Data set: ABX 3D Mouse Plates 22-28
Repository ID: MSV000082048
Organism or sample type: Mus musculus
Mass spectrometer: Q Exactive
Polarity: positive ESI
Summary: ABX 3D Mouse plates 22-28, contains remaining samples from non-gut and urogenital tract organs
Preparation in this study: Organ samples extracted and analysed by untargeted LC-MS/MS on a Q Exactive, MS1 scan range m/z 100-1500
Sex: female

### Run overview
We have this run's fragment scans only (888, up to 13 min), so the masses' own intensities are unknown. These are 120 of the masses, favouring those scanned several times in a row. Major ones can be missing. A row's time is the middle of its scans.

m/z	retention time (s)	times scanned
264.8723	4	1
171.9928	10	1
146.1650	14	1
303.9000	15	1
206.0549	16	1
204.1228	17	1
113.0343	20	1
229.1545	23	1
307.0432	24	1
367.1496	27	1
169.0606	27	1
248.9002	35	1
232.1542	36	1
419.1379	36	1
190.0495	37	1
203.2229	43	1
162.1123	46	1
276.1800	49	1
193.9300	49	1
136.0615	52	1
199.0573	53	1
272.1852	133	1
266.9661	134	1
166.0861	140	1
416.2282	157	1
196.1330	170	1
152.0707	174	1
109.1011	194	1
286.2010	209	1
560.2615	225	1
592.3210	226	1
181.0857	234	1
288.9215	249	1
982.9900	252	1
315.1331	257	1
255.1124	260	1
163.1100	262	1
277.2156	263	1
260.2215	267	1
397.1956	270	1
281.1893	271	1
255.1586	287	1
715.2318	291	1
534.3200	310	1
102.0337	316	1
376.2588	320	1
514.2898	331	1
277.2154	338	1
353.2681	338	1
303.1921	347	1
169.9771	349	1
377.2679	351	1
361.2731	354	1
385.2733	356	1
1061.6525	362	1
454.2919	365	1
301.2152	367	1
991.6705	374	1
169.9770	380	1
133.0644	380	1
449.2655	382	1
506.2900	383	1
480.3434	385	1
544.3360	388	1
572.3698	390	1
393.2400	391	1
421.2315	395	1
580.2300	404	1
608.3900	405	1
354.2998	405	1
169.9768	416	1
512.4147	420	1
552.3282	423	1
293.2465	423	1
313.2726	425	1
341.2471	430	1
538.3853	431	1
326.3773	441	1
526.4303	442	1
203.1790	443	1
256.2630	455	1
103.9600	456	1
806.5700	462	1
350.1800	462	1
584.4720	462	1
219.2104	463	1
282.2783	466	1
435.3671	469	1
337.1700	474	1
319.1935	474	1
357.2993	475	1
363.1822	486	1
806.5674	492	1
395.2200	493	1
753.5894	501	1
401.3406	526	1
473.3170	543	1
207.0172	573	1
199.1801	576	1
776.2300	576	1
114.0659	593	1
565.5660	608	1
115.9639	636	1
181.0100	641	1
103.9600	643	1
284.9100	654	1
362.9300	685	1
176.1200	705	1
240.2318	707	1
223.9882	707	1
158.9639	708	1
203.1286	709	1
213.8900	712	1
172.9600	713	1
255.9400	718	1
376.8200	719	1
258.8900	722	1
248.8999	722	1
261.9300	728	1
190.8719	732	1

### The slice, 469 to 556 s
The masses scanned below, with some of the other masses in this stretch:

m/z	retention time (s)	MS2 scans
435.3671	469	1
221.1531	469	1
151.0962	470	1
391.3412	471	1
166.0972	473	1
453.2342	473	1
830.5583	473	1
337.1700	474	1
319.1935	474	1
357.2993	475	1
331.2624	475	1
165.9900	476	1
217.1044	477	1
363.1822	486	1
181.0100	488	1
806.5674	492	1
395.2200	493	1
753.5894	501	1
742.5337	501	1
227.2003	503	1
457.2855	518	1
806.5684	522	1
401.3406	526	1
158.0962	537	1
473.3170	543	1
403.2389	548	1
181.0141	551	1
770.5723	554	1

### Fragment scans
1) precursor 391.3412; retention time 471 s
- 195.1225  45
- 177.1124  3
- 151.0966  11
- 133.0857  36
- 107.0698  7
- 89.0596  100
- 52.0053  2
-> [M+H]+ of C22H46O5; probably 2-[2-[2-(2-tetradecoxyethoxy)ethoxy]ethoxy]ethanol, CCCCCCCCCCCCCCOCCOCCOCCOCCO or a near isomer. Estimated probability 0.72. Likely class: Organooxygen compounds.
Peak assignments: 107.0698 = C4H11O3+; 151.0966 = C6H15O4+; 195.1225 = C8H19O5+ loss of C14H28

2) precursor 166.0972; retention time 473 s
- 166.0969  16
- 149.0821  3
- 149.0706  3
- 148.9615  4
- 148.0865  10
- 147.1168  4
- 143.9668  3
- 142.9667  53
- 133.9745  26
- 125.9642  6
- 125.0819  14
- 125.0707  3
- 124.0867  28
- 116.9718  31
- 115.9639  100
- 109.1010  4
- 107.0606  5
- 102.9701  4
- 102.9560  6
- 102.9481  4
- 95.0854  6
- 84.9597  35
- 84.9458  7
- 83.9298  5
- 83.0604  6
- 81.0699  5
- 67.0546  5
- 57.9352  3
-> Best ion formula, uncertain: C8H12N3O+. A better scan would help confirm this. Much of the strong signal is not assigned to this ion.

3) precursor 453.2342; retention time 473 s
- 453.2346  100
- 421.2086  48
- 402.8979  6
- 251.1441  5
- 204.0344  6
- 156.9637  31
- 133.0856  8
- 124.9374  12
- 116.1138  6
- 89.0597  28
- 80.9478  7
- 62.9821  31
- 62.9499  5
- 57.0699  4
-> Precursor loses CH4O to 421.2086. Low-mass fragments fit 133.0856 C6H13O3+, 89.0597 C4H9O2+, 57.0699 C4H9+. Often a marker: 133.0856 (polyethylene glycol unit), 89.0597 (polyethylene glycol unit); isomers are possible. No confident formula. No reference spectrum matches.

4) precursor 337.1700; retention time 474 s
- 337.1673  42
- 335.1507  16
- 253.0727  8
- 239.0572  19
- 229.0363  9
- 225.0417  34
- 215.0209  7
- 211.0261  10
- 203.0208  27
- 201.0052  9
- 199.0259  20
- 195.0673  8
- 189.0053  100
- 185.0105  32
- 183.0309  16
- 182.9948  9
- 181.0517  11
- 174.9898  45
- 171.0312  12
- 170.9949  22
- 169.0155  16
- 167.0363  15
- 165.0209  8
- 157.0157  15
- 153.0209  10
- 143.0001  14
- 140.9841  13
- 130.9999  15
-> Reads as nickel adduct ion (NiC15H35O2S+). Estimated probability 0.66.

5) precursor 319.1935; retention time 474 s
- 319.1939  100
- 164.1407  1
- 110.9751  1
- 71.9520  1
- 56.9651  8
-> Reads as calcium adduct ion (CaC18H31O2+). A better scan would help confirm this. Estimated probability 0.74.

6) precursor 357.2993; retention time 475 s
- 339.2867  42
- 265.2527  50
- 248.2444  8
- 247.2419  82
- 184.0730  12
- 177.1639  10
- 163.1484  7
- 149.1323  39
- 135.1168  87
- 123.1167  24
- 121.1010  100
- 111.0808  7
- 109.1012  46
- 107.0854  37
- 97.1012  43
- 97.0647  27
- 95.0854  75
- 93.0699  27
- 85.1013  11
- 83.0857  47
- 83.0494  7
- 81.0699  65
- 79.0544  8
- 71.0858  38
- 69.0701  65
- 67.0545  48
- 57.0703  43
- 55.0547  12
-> A weak lead: MG 18:1, C21H40O4, [M+H]+. Estimated probability 0.50.
Peak assignments: 55.0547 = C4H7+; 57.0703 = C4H9+; 67.0545 = C5H7+; 69.0701 = C5H9+; 71.0858 = C5H11+; 79.0544 = C6H7+; 81.0699 = C6H9+; 83.0494 = C5H7O+; 83.0857 = C6H11+; 85.1013 = C6H13+; 93.0699 = C7H9+; 95.0854 = C7H11+; 97.0647 = C6H9O+; 97.1012 = C7H13+; 107.0854 = C8H11+; 109.1012 = C8H13+; 111.0808 = C7H11O+; 121.1010 = C9H13+; 123.1167 = C9H15+; 135.1168 = C10H15+; 149.1323 = C11H17+; 163.1484 = C12H19+; 177.1639 = C13H21+; 247.2419 = C18H31+; 265.2527 = C18H33O+ loss of C3H8O3

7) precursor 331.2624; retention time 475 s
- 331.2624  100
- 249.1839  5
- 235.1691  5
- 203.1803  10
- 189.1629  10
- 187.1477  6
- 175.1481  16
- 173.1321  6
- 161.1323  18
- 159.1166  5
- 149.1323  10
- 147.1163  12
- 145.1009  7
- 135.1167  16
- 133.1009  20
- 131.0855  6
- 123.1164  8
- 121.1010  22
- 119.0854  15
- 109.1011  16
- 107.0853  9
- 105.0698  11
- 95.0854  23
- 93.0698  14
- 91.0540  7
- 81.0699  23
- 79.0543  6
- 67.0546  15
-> A weak lead: FA 22:4;O, C22H36O3, [M+H-H2O]+. Estimated probability 0.84.
Peak assignments: 67.0546 = C5H7+; 79.0543 = C6H7+; 81.0699 = C6H9+; 91.0540 = C7H7+; 93.0698 = C7H9+; 95.0854 = C7H11+; 105.0698 = C8H9+; 107.0853 = C8H11+; 109.1011 = C8H13+; 119.0854 = C9H11+; 121.1010 = C9H13+; 123.1164 = C9H15+; 131.0855 = C10H11+; 133.1009 = C10H13+ loss of C12H22O2; 135.1167 = C10H15+ loss of C12H20O2; 145.1009 = C11H13+ loss of C11H22O2; 147.1163 = C11H15+ loss of C11H20O2; 149.1323 = C11H17+ loss of C11H18O2; 159.1166 = C12H15+ loss of C10H20O2; 161.1323 = C12H17+ loss of C10H18O2; 173.1321 = C13H17+ loss of C9H18O2; 175.1481 = C13H19+ loss of C9H16O2; 187.1477 = C14H19+ loss of C8H16O2; 189.1629 = C14H21+ loss of C8H14O2; 235.1691 = C15H23O2+ loss of C7H12; 249.1839 = C16H25O2+ loss of C6H10; 331.2624 = C22H35O2+ (precursor)

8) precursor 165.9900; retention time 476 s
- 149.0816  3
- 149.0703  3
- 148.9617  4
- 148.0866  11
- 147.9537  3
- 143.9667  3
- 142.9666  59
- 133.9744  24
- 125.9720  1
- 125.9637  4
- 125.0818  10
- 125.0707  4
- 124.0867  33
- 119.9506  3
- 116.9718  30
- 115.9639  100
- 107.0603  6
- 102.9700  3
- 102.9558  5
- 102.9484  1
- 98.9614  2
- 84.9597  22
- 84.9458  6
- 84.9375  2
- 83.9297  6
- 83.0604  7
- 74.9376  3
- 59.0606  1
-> Reads as inorganic or metal-containing ion. Estimated probability 0.80.

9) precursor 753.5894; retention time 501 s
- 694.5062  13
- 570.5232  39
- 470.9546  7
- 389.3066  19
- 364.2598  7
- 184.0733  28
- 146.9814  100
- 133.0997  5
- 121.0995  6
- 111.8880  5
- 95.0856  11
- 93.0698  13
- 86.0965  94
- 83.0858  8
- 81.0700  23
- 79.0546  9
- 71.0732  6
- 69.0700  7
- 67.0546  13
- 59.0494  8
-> A weak lead: SM 36:1;O2, C41H83N2O6P, [M+Na]+. Estimated probability 0.53.
Peak assignments: 59.0494 = C3H7O+; 67.0546 = C5H7+; 69.0700 = C5H9+; 79.0546 = C6H7+; 81.0700 = C6H9+; 83.0858 = C6H11+; 86.0965 = C5H12N+; 93.0698 = C7H9+; 95.0856 = C7H11+; 146.9814 = C2H5NaO4P+

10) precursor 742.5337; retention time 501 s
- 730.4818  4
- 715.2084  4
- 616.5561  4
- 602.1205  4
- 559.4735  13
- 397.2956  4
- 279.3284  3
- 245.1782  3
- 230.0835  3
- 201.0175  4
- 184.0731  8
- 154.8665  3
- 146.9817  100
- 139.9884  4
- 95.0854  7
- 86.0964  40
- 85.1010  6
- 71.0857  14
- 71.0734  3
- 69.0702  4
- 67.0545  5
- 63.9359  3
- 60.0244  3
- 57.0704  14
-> Likely formula C39H78NO8P ([M+Na]+, ion C39H78NNaO8P+). Estimated probability 0.86. Likely class: Glycerophospholipids.
Peak assignments: 57.0704 = C4H9+; 67.0545 = C5H7+; 71.0857 = C5H11+; 85.1010 = C6H13+; 86.0964 = C5H12N+; 95.0854 = C7H11+; 146.9817 = C2H5NaO4P+; 559.4735 = C36H63O4+

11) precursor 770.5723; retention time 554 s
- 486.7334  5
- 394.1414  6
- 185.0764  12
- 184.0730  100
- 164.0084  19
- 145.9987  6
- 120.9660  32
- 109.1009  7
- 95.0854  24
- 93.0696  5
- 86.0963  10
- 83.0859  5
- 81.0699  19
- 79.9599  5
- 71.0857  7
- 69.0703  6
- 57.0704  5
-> Low-mass fragments fit 109.1009 C8H13+, 95.0854 C7H11+, 93.0696 C7H9+, 86.0963 C5H12N+, 83.0859 C6H11+, 81.0699 C6H9+, 71.0857 C5H11+, 69.0703 C5H9+, 57.0704 C4H9+. No confident formula. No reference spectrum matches.

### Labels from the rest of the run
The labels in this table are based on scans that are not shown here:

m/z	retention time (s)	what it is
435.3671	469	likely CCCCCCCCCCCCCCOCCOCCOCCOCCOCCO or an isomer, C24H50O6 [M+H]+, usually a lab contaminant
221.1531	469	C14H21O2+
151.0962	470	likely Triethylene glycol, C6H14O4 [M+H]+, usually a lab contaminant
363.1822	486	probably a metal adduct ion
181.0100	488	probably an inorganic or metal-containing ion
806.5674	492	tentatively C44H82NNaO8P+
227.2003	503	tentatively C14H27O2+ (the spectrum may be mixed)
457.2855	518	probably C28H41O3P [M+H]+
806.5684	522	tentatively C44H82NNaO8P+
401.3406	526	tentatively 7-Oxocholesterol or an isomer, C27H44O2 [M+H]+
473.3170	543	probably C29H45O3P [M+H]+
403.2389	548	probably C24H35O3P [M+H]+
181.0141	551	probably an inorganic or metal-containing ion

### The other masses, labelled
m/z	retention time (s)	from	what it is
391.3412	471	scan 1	likely 2-[2-[2-(2-tetradecoxyethoxy)ethoxy]ethoxy]ethanol or an isomer, C22H46O5 [M+H]+, usually a lab contaminant
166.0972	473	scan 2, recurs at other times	tentatively C8H12N3O+ (the spectrum may be mixed) (perhaps background, or a peak's tail)
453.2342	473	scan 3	not assigned
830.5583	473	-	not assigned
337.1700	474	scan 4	probably a nickel adduct ion
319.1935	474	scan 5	probably a calcium adduct ion
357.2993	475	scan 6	tentatively MG 18:1, C21H40O4 [M+H]+
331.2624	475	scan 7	tentatively FA 22:4;O, C22H36O3 [M+H-H2O]+
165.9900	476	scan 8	probably an inorganic or metal-containing ion
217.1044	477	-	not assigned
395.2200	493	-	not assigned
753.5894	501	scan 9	tentatively SM 36:1;O2, C41H83N2O6P [M+Na]+
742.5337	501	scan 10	probably C39H78NO8P [M+Na]+
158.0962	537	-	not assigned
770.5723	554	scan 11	not assigned